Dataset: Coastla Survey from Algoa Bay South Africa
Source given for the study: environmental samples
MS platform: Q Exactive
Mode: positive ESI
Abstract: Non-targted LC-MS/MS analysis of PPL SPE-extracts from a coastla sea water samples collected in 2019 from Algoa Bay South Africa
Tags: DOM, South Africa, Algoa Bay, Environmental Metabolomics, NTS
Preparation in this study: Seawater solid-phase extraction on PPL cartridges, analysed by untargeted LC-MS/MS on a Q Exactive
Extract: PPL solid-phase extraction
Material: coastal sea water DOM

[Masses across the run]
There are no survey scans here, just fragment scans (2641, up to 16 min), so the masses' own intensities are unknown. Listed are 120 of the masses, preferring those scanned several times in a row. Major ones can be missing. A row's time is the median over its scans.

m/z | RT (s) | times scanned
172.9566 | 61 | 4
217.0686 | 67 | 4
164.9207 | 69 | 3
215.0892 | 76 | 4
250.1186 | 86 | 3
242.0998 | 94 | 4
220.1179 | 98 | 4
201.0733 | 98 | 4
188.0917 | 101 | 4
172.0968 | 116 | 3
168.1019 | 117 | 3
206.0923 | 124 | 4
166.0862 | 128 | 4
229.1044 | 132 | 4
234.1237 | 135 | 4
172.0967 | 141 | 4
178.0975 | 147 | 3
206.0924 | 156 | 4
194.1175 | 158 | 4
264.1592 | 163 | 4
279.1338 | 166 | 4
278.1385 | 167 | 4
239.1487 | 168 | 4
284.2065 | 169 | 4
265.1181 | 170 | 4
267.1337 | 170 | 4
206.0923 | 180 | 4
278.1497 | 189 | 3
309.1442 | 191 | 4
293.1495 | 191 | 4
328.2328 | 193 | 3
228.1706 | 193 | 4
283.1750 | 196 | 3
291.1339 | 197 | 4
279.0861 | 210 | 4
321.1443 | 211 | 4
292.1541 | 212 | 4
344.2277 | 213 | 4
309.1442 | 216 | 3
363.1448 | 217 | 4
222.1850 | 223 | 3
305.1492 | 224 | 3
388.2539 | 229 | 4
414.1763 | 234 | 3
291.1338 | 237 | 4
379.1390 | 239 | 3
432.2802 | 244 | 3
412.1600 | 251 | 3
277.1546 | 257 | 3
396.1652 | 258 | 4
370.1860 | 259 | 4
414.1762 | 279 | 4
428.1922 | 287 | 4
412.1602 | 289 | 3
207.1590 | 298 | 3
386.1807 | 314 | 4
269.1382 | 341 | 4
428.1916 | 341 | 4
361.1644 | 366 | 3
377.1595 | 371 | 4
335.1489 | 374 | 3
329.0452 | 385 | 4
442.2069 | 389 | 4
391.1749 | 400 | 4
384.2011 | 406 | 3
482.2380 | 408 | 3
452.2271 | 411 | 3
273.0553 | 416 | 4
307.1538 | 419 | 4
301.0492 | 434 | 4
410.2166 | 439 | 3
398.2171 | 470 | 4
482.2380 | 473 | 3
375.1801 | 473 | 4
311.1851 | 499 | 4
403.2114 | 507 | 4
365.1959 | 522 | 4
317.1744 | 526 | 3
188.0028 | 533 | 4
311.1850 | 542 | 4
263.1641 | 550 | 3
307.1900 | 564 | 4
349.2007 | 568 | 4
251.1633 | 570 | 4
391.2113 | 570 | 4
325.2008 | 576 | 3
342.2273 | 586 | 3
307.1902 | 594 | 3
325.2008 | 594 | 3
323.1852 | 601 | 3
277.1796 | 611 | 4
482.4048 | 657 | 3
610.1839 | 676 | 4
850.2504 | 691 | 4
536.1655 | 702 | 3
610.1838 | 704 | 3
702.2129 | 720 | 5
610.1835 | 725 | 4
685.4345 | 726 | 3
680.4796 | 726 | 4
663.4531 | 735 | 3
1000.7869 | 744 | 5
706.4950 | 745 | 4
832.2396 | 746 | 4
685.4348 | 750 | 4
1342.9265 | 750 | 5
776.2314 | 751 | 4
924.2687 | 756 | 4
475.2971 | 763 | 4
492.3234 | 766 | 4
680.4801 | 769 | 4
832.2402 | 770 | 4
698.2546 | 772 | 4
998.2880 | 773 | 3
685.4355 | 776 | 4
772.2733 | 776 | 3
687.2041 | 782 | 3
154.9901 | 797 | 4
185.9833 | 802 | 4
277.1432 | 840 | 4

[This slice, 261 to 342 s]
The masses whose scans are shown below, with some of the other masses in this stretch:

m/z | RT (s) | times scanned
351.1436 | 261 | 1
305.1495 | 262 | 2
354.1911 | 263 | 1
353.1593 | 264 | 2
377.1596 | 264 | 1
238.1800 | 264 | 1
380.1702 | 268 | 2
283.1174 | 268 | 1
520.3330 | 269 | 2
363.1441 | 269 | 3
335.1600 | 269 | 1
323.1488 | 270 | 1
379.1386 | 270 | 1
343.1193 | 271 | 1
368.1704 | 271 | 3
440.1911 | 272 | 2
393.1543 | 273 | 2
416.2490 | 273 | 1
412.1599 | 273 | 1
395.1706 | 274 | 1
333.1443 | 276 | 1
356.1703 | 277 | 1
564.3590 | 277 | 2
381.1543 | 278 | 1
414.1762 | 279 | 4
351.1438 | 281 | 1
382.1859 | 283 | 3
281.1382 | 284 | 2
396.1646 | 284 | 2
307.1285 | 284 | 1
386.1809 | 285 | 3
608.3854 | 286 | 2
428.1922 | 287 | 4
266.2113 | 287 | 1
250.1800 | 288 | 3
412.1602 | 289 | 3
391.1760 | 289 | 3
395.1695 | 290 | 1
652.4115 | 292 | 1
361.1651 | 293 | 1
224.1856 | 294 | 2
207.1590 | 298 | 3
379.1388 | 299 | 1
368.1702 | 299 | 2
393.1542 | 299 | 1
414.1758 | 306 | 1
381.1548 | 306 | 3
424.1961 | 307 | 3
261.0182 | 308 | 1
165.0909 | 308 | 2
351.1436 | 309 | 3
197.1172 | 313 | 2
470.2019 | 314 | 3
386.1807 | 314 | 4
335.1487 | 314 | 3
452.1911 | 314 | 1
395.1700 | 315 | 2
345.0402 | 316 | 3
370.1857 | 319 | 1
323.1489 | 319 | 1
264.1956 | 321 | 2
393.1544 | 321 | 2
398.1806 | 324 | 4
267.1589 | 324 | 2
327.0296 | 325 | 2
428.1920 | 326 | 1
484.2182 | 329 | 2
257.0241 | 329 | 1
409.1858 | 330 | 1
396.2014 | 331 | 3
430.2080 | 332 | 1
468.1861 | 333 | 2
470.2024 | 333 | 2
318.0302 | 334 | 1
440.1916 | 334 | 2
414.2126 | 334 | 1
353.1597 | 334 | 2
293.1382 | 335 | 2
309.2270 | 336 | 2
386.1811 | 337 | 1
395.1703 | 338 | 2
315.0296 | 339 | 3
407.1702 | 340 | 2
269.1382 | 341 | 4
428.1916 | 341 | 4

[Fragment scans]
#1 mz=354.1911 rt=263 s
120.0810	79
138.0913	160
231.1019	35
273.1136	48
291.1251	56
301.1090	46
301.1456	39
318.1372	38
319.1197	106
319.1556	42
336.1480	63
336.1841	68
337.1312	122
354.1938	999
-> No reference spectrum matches. No formula scored well. Precursor loses H2O + NH3 to 319.1556. By mass alone: 138.0913 C8H12NO+, 120.0810 C8H10N+. Possible markers: 120.0810 (phenylalanine immonium).

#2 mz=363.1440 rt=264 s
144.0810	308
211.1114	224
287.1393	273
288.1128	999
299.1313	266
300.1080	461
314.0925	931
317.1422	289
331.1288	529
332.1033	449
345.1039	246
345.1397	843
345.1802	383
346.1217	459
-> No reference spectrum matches. No formula scored well. Precursor loses CH5N to 332.1033, C2H5NO2 to 288.1128. By mass alone: 144.0810 C10H10N+.

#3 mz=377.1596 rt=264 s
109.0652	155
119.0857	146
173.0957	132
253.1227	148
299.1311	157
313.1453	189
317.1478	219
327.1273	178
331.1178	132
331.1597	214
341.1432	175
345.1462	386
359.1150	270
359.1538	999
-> The ion is C20H25O7+. This scan alone may not settle the call.

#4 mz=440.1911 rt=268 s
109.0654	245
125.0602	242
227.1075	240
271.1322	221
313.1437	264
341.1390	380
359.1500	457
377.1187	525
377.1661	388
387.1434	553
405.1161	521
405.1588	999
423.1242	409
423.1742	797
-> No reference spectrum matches. No formula scored well. By mass alone: 125.0602 C7H9O2+.

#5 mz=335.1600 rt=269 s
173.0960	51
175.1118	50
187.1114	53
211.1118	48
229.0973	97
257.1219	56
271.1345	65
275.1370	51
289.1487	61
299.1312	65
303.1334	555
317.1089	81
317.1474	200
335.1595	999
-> Tentative composition C17H23N2O5+. Estimated probability 0.52.
Peak assignments: 175.1118 = C12H15O+; 187.1114 = C13H15O+; 211.1118 = C15H15O+; 229.0973 = C13H13N2O2+; 303.1334 = C16H19N2O4+ (CH4O lost); 335.1595 = precursor

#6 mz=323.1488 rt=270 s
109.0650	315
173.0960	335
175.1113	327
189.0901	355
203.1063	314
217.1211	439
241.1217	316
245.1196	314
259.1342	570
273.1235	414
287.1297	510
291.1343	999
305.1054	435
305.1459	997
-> Ion C17H23O6+, likely [M+H]+ of C17H22O6; structure open. This scan alone may not settle the call. Estimated probability 0.77.
Peak assignments: 109.0650 = C7H9O+; 175.1113 = C12H15O+; 189.0901 = C12H13O2+; 203.1063 = C13H15O2+; 241.1217 = C16H17O2+

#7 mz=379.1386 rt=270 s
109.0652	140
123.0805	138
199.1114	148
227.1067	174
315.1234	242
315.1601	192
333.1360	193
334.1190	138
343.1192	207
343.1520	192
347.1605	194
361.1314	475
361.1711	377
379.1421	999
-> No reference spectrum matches. No formula scored well. Precursor loses 2 H2O to 343.1192, CH2O2 + H2O to 315.1234. By mass alone: 109.0652 C7H9O+.

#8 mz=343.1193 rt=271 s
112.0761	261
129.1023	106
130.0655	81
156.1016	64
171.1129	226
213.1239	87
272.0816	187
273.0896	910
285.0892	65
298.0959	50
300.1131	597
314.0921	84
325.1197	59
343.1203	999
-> Ion C20H15N4O2+, likely [M+H]+ of C20H14N4O2; structure open. Estimated probability 0.88.
Peak assignments: 130.0655 = C9H8N+; 272.0816 = C17H10N3O+ (C3H5NO lost); 273.0896 = C17H11N3O+•; 300.1131 = C19H14N3O+ (HNCO lost); 314.0921 = C19H12N3O2+ (CH3N lost); 343.1203 = precursor

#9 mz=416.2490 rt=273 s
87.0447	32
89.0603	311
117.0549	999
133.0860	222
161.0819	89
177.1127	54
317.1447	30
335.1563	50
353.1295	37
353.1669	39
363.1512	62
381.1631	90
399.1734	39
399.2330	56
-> [M+NH4]+ of C17H34O10; a weak lead is COC(=O)COCCOCCOCCOCCOCCOCCOCCO or something close to it. Estimated probability 0.52. Likely class: Carboxylic acids and derivatives.
Chance of each structure for C17H34O10 [M+NH4]+: COC(=O)COCCOCCOCCOCCOCCOCCOCCO 0.38; none of these 0.62
Peak assignments: 89.0603 = C4H9O2+; 117.0549 = C5H9O3+; 161.0819 = C7H13O4+; 177.1127 = C8H17O4+

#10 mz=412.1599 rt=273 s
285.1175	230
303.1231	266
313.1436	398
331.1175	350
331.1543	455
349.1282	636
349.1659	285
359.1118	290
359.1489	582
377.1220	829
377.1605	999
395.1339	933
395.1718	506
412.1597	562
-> Ion C19H26NO9+, likely [M+NH4]+ of C19H22O9; structure open. Estimated probability 0.89.
Peak assignments: 285.1175 = C10H21O9+; 303.1231 = C17H19O5+; 331.1175 = C18H19O6+; 349.1282 = C18H21O7+ (CH5NO2 lost); 359.1118 = C19H19O7+ (2 H2O + NH3 lost); 395.1339 = C19H23O9+ (NH3 lost); 412.1597 = precursor

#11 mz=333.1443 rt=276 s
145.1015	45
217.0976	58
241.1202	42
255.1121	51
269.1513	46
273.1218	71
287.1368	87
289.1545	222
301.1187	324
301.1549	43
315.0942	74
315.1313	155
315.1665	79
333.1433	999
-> Tentative composition C17H21N2O5+. Estimated probability 0.59.
Peak assignments: 217.0976 = C12H13N2O2+; 255.1121 = C15H15N2O2+ (C2H6O3 lost); 289.1545 = C16H21N2O3+ (CO2 lost); 301.1187 = C16H17N2O4+ (CH4O lost); 333.1433 = precursor

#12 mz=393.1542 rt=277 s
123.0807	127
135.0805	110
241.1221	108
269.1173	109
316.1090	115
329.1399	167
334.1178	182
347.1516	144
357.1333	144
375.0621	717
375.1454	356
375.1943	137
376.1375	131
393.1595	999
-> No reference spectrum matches. No formula scored well. Precursor loses 2 H2O to 357.1333.

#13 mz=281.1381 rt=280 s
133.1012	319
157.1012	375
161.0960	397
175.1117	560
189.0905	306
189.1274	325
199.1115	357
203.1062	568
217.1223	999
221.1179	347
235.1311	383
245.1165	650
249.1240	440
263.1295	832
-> Ion C15H21O5+, likely [M+H]+ of C15H20O5; structure open. Estimated probability 0.90.
Peak assignments: 175.1117 = C12H15O+; 189.0905 = C12H13O2+ (C3H8O3 lost); 189.1274 = C13H17O+ (C2H4O4 lost); 199.1115 = C14H15O+; 203.1062 = C13H15O2+ (C2H6O3 lost); 217.1223 = C14H17O2+ (CH2O2 + H2O lost); 221.1179 = C13H17O3+ (C2H4O2 lost); 245.1165 = C15H17O3+ (2 H2O lost)

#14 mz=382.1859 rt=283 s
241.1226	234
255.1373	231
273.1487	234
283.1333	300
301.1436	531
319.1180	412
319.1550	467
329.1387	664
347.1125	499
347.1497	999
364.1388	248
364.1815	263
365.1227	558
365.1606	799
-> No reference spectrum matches. Formula candidates: C19H28NO7+, score 0.87. If right, neutral C19H24O7, [M+NH4]+. If C19H28NO7+: assigned ions: 365.1606 C19H25O7+, 347.1497 C19H23O6+, 329.1387 C19H21O5+, 319.1550 C18H23O5+, 319.1180 C17H19O6+, 301.1436 C18H21O4+, 283.1333 C18H19O3+, 273.1487 C17H21O3+, 255.1373 C17H19O2+, 241.1226 C16H17O2+. Precursor loses NH3 to 365.1606, H2O + NH3 to 347.1497.

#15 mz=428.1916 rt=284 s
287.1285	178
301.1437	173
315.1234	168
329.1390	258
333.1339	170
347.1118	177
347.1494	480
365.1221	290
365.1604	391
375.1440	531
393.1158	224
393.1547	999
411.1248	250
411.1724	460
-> Ion C20H30NO9+, likely [M+NH4]+ of C20H26O9; structure open. Estimated probability 0.90.
Peak assignments: 287.1285 = C17H19O4+; 301.1437 = C18H21O4+; 315.1234 = C18H19O5+; 329.1390 = C19H21O5+; 333.1339 = C18H21O6+; 347.1118 = C18H19O7+; 347.1494 = C19H23O6+; 365.1221 = C18H21O8+; 365.1604 = C19H25O7+ (CH5NO2 lost); 375.1440 = C20H23O7+ (2 H2O + NH3 lost); 393.1547 = C20H25O8+ (H2O + NH3 lost)

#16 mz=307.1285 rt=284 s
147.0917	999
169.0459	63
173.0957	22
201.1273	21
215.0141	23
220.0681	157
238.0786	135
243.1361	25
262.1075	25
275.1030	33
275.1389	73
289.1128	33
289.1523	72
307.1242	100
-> Tentative composition C15H19N2O5+. Estimated probability 0.56.
Peak assignments: 147.0917 = C9H11N2+

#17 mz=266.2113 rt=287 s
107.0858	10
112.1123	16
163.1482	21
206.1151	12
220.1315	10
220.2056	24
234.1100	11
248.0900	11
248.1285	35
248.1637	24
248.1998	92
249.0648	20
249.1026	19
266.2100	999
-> Tentative composition C16H28NO2+. This spectrum alone may not be enough to confirm it.

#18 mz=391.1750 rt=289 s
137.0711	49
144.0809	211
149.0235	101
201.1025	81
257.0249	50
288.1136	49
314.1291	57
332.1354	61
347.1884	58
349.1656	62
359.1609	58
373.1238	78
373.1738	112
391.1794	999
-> Reads as calcium adduct ion (CaC18H32O5Na+). Estimated probability 0.50.

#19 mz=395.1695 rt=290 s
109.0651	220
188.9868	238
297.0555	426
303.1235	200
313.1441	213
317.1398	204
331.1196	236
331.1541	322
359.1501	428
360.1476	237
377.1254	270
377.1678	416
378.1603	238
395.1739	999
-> Ion C20H27O8+, likely [M+H]+ of C20H26O8; structure open. Estimated probability 0.81.
Chance of each structure for C20H26O8 [M+H]+: Glaucarubolone, CC1=CC(=O)C(O)C2(C)C1CC1OC(=O)C(O)C3C(C)C(O)C4(O)OCC13C42 0.29; none of these 0.71
Peak assignments: 109.0651 = C7H9O+; 303.1235 = C17H19O5+ (C3H8O3 lost); 313.1441 = C19H21O4+; 331.1541 = C19H23O5+ (CH2O2 + H2O lost); 359.1501 = C20H23O6+ (2 H2O lost); 395.1739 = precursor

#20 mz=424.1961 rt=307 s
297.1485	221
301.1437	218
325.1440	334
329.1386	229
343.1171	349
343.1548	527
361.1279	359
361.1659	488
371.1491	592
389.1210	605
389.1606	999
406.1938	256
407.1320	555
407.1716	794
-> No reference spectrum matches. No formula scored well. Precursor loses H2O + NH3 to 389.1606.

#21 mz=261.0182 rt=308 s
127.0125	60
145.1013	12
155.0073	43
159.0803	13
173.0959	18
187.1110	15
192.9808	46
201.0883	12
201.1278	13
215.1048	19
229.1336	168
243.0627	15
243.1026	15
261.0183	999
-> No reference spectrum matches. No formula scored well.

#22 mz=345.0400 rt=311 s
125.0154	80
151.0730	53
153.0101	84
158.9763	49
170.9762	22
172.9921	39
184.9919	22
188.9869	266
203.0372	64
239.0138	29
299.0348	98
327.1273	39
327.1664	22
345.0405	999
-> [M+H]+ of C14H14Cl2N2O4; a weak lead is O=C(O)C(O)COC(Cn1ccnc1)c1ccc(Cl)cc1Cl or something close to it. Estimated probability 0.50.
Peak assignments: 125.0154 = C7H6Cl+; 153.0101 = C8H6ClO+; 158.9763 = C7H5Cl2+; 170.9762 = C8H5Cl2+; 172.9921 = C8H7Cl2+; 184.9919 = C9H7Cl2+; 188.9869 = C8H7Cl2O+; 203.0372 = C11H8ClN2+; 239.0138 = C11H9Cl2N2+; 299.0348 = C13H13Cl2N2O2+ (CH2O2 lost); 345.0405 = precursor

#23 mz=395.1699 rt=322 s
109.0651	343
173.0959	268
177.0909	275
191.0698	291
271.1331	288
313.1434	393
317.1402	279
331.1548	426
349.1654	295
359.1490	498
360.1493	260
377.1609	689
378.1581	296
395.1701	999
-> Ion C20H27O8+, likely [M+H]+ of C20H26O8; structure open. Estimated probability 0.92.
Peak assignments: 109.0651 = C7H9O+; 177.0909 = C11H13O2+; 191.0698 = C11H11O3+; 271.1331 = C17H19O3+; 313.1434 = C19H21O4+; 331.1548 = C19H23O5+ (CH2O2 + H2O lost); 349.1654 = C19H25O6+ (CH2O2 lost); 359.1490 = C20H23O6+ (2 H2O lost); 395.1701 = precursor

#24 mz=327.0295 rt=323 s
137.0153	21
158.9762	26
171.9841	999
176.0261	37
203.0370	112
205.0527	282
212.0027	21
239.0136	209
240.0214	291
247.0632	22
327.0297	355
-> Ion C14H13Cl2N2O3+, likely [M+H]+ of C14H12Cl2N2O3; structure open. Estimated probability 0.85.
Peak assignments: 171.9841 = C8H6Cl2+•; 203.0370 = C11H8ClN2+; 205.0527 = C11H10ClN2+; 239.0136 = C11H9Cl2N2+ (C3H4O3 lost); 240.0214 = C14H7ClNO+; 327.0297 = precursor

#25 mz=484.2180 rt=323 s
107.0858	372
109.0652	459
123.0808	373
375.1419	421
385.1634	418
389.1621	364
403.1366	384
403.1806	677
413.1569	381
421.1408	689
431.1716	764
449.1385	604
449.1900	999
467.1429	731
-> Ion C23H34NO10+, likely [M+NH4]+ of C23H30O10; structure open. Estimated probability 0.84.
Peak assignments: 107.0858 = C8H11+; 109.0652 = C7H9O+; 431.1716 = C23H27O8+ (2 H2O + NH3 lost)

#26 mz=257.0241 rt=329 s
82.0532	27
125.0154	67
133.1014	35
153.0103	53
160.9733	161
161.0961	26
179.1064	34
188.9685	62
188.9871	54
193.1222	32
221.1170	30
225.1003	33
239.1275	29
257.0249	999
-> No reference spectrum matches. No formula scored well.

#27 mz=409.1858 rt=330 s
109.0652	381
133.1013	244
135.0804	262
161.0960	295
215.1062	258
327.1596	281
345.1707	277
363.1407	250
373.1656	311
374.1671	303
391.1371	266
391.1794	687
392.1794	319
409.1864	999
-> Tentative composition C21H29O8+. Estimated probability 0.57.
Peak assignments: 109.0652 = C7H9O+; 215.1062 = C14H15O2+; 327.1596 = C20H23O4+; 345.1707 = C20H25O5+ (CH2O2 + H2O lost); 373.1656 = C21H25O6+ (2 H2O lost); 409.1864 = precursor

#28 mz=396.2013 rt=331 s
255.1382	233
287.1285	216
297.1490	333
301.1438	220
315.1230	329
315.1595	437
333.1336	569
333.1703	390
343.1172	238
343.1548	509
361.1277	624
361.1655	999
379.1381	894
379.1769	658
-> Ion C20H30NO7+, likely [M+NH4]+ of C20H26O7; structure open. Estimated probability 0.98.
Peak assignments: 255.1382 = C17H19O2+; 287.1285 = C17H19O4+; 297.1490 = C19H21O3+; 301.1438 = C18H21O4+; 315.1230 = C18H19O5+; 315.1595 = C19H23O4+; 333.1336 = C18H21O6+; 333.1703 = C19H25O5+ (CH5NO2 lost); 343.1548 = C20H23O5+ (2 H2O + NH3 lost); 361.1655 = C20H25O6+ (H2O + NH3 lost)

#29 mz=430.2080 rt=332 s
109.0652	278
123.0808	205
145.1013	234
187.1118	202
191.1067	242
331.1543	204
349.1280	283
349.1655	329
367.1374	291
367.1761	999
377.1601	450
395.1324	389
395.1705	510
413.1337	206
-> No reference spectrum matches. No formula scored well. Precursor loses H2O + NH3 to 395.1705. By mass alone: 109.0652 C7H9O+.

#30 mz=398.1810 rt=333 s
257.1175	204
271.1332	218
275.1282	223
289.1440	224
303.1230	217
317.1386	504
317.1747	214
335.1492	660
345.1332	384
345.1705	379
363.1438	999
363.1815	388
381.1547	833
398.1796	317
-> Ion C19H28NO8+, likely [M+NH4]+ of C19H24O8; structure open. Estimated probability 0.96.
Peak assignments: 257.1175 = C16H17O3+; 271.1332 = C17H19O3+; 275.1282 = C16H19O4+; 289.1440 = C17H21O4+; 303.1230 = C17H19O5+; 317.1386 = C18H21O5+; 335.1492 = C18H23O6+ (CH5NO2 lost); 345.1332 = C19H21O6+ (2 H2O + NH3 lost); 363.1438 = C19H23O7+ (H2O + NH3 lost); 381.1547 = C19H25O8+ (NH3 lost); 398.1796 = precursor

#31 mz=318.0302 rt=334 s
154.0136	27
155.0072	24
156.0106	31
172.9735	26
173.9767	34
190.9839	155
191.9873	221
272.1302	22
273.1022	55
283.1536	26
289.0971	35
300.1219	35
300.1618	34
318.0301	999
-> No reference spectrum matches. No formula scored well.

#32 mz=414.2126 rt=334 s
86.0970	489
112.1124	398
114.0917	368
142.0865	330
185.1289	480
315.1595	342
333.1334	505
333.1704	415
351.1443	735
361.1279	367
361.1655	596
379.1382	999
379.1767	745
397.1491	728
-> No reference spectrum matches. No formula scored well. Precursor loses H2O + NH3 to 379.1767. By mass alone: 142.0865 C7H12NO2+, 114.0917 C6H12NO+, 112.1124 C7H14N+.

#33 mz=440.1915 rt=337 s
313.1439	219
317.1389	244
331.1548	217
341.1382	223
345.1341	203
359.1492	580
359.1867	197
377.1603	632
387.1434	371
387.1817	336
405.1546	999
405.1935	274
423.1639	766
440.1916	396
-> Ion C21H30NO9+, likely [M+NH4]+ of C21H26O9; structure open. Estimated probability 0.96.
Peak assignments: 313.1439 = C19H21O4+; 317.1389 = C18H21O5+; 331.1548 = C19H23O5+; 341.1382 = C20H21O5+; 345.1341 = C19H21O6+; 359.1492 = C20H23O6+; 377.1603 = C20H25O7+ (CH5NO2 lost); 387.1434 = C21H23O7+ (2 H2O + NH3 lost); 405.1546 = C21H25O8+ (H2O + NH3 lost); 423.1639 = C21H27O9+ (NH3 lost); 440.1916 = precursor

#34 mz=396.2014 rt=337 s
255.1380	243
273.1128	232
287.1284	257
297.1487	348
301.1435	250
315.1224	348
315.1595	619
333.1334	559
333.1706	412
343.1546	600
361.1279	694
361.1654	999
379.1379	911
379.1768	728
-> Ion C20H30NO7+, likely [M+NH4]+ of C20H26O7; structure open. Estimated probability 0.97.
Peak assignments: 255.1380 = C17H19O2+; 287.1284 = C17H19O4+; 297.1487 = C19H21O3+; 301.1435 = C18H21O4+; 315.1224 = C18H19O5+; 315.1595 = C19H23O4+; 333.1334 = C18H21O6+; 333.1706 = C19H25O5+ (CH5NO2 lost); 343.1546 = C20H23O5+ (2 H2O + NH3 lost); 361.1654 = C20H25O6+ (H2O + NH3 lost)

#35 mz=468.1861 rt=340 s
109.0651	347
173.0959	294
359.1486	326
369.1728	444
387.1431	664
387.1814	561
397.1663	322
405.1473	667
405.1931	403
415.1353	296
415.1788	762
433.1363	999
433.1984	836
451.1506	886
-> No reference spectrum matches. No formula scored well. By mass alone: 109.0651 C7H9O+.

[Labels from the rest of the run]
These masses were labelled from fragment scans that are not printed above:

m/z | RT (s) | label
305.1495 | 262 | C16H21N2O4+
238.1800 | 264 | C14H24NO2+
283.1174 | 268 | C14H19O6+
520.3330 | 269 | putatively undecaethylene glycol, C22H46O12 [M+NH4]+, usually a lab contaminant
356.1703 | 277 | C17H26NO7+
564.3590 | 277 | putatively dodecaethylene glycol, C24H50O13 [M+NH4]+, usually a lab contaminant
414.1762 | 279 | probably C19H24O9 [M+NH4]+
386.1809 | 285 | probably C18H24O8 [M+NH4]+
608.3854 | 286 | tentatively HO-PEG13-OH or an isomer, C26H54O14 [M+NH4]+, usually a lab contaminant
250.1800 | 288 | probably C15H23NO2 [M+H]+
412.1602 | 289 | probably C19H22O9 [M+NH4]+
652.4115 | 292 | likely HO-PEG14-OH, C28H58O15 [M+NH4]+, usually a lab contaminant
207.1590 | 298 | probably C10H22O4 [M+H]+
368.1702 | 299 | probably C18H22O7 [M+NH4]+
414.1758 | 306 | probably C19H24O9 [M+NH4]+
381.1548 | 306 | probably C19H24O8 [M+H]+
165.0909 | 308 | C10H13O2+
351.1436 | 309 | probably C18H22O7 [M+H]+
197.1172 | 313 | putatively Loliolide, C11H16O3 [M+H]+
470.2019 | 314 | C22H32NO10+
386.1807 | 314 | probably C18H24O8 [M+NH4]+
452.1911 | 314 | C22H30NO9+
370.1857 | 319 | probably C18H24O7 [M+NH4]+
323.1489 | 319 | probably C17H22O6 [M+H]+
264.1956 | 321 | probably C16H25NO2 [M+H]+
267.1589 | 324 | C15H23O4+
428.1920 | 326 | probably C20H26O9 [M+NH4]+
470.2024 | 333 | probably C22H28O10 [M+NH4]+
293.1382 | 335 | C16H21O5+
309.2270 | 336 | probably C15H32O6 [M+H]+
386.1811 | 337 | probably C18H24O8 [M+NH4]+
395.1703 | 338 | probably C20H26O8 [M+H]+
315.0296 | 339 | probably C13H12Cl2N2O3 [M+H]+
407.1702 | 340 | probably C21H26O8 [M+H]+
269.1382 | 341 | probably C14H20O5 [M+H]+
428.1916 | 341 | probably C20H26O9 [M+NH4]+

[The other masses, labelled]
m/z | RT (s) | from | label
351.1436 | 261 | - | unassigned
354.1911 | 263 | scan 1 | unassigned
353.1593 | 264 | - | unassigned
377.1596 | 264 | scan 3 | probably C20H25O7+
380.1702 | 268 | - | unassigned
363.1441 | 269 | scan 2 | unassigned
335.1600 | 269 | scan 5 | tentatively C17H23N2O5+
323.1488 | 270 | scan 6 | probably C17H22O6 [M+H]+
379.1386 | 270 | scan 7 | unassigned
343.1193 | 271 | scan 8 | probably C20H14N4O2 [M+H]+
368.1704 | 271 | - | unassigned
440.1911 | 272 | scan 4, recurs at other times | unassigned (perhaps background, or a peak's tail)
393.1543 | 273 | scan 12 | unassigned
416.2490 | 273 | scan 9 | tentatively COC(=O)COCCOCCOCCOCCOCCOCCOCCO or an isomer, C17H34O10 [M+NH4]+, usually a lab contaminant
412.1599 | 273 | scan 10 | probably C19H22O9 [M+NH4]+
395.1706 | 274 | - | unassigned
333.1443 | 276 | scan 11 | tentatively C17H21N2O5+
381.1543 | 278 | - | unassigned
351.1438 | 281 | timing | probably [M+H-H2O]+ of the molecule that gives 386.1809 (C18H24O8)
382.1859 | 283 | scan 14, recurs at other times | unassigned (perhaps background, or a peak's tail)
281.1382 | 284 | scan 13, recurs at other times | probably C15H20O5 [M+H]+ (perhaps background, or a peak's tail)
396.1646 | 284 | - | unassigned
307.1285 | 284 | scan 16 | tentatively C15H19N2O5+
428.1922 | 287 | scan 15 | probably C20H26O9 [M+NH4]+
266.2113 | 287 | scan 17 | tentatively C16H28NO2+
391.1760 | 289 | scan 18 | probably a calcium adduct ion
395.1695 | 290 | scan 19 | probably C20H26O8 [M+H]+
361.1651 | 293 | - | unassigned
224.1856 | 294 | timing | probably [M+NH4]+ of the molecule that gives 207.1590 (C10H22O4)
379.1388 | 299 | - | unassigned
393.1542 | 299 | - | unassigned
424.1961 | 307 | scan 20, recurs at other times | unassigned (perhaps background, or a peak's tail)
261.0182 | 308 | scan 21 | unassigned
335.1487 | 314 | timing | probably [M+H-H2O]+ of the molecule that gives 370.1857 (C18H24O7)
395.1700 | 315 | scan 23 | probably C20H26O8 [M+H]+
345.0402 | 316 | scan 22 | tentatively O=C(O)C(O)COC(Cn1ccnc1)c1ccc(Cl)cc1Cl or an isomer, C14H14Cl2N2O4 [M+H]+
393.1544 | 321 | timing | probably [M+H-H2O]+ of the molecule that gives 428.1920 (C20H26O9)
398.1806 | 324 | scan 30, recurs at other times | probably C19H24O8 [M+NH4]+ (perhaps background, or a peak's tail)
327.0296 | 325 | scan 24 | probably C14H12Cl2N2O3 [M+H]+
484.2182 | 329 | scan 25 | probably C23H30O10 [M+NH4]+
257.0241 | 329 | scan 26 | unassigned
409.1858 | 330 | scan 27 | tentatively C21H29O8+
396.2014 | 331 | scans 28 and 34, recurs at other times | probably C20H26O7 [M+NH4]+ (perhaps background, or a peak's tail)
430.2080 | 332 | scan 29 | unassigned
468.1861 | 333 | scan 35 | unassigned
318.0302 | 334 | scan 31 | unassigned
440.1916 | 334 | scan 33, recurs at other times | probably C21H26O9 [M+NH4]+ (perhaps background, or a peak's tail)
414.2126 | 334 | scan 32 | unassigned
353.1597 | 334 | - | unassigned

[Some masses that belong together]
- At 285 s, 2 masses probably come from one molecule, C18H24O8: 386.1809 [M+NH4]+ and 351.1438 [M+H-H2O]+.
- At 298 s, 2 masses probably come from one molecule, C10H22O4: 207.1590 [M+H]+ and 224.1856 [M+NH4]+.
- At 319 s, 2 masses probably come from one molecule, C18H24O7: 370.1857 [M+NH4]+ and 335.1487 [M+H-H2O]+.
- At 326 s, 2 masses probably come from one molecule, C20H26O9: 428.1920 [M+NH4]+ and 393.1544 [M+H-H2O]+.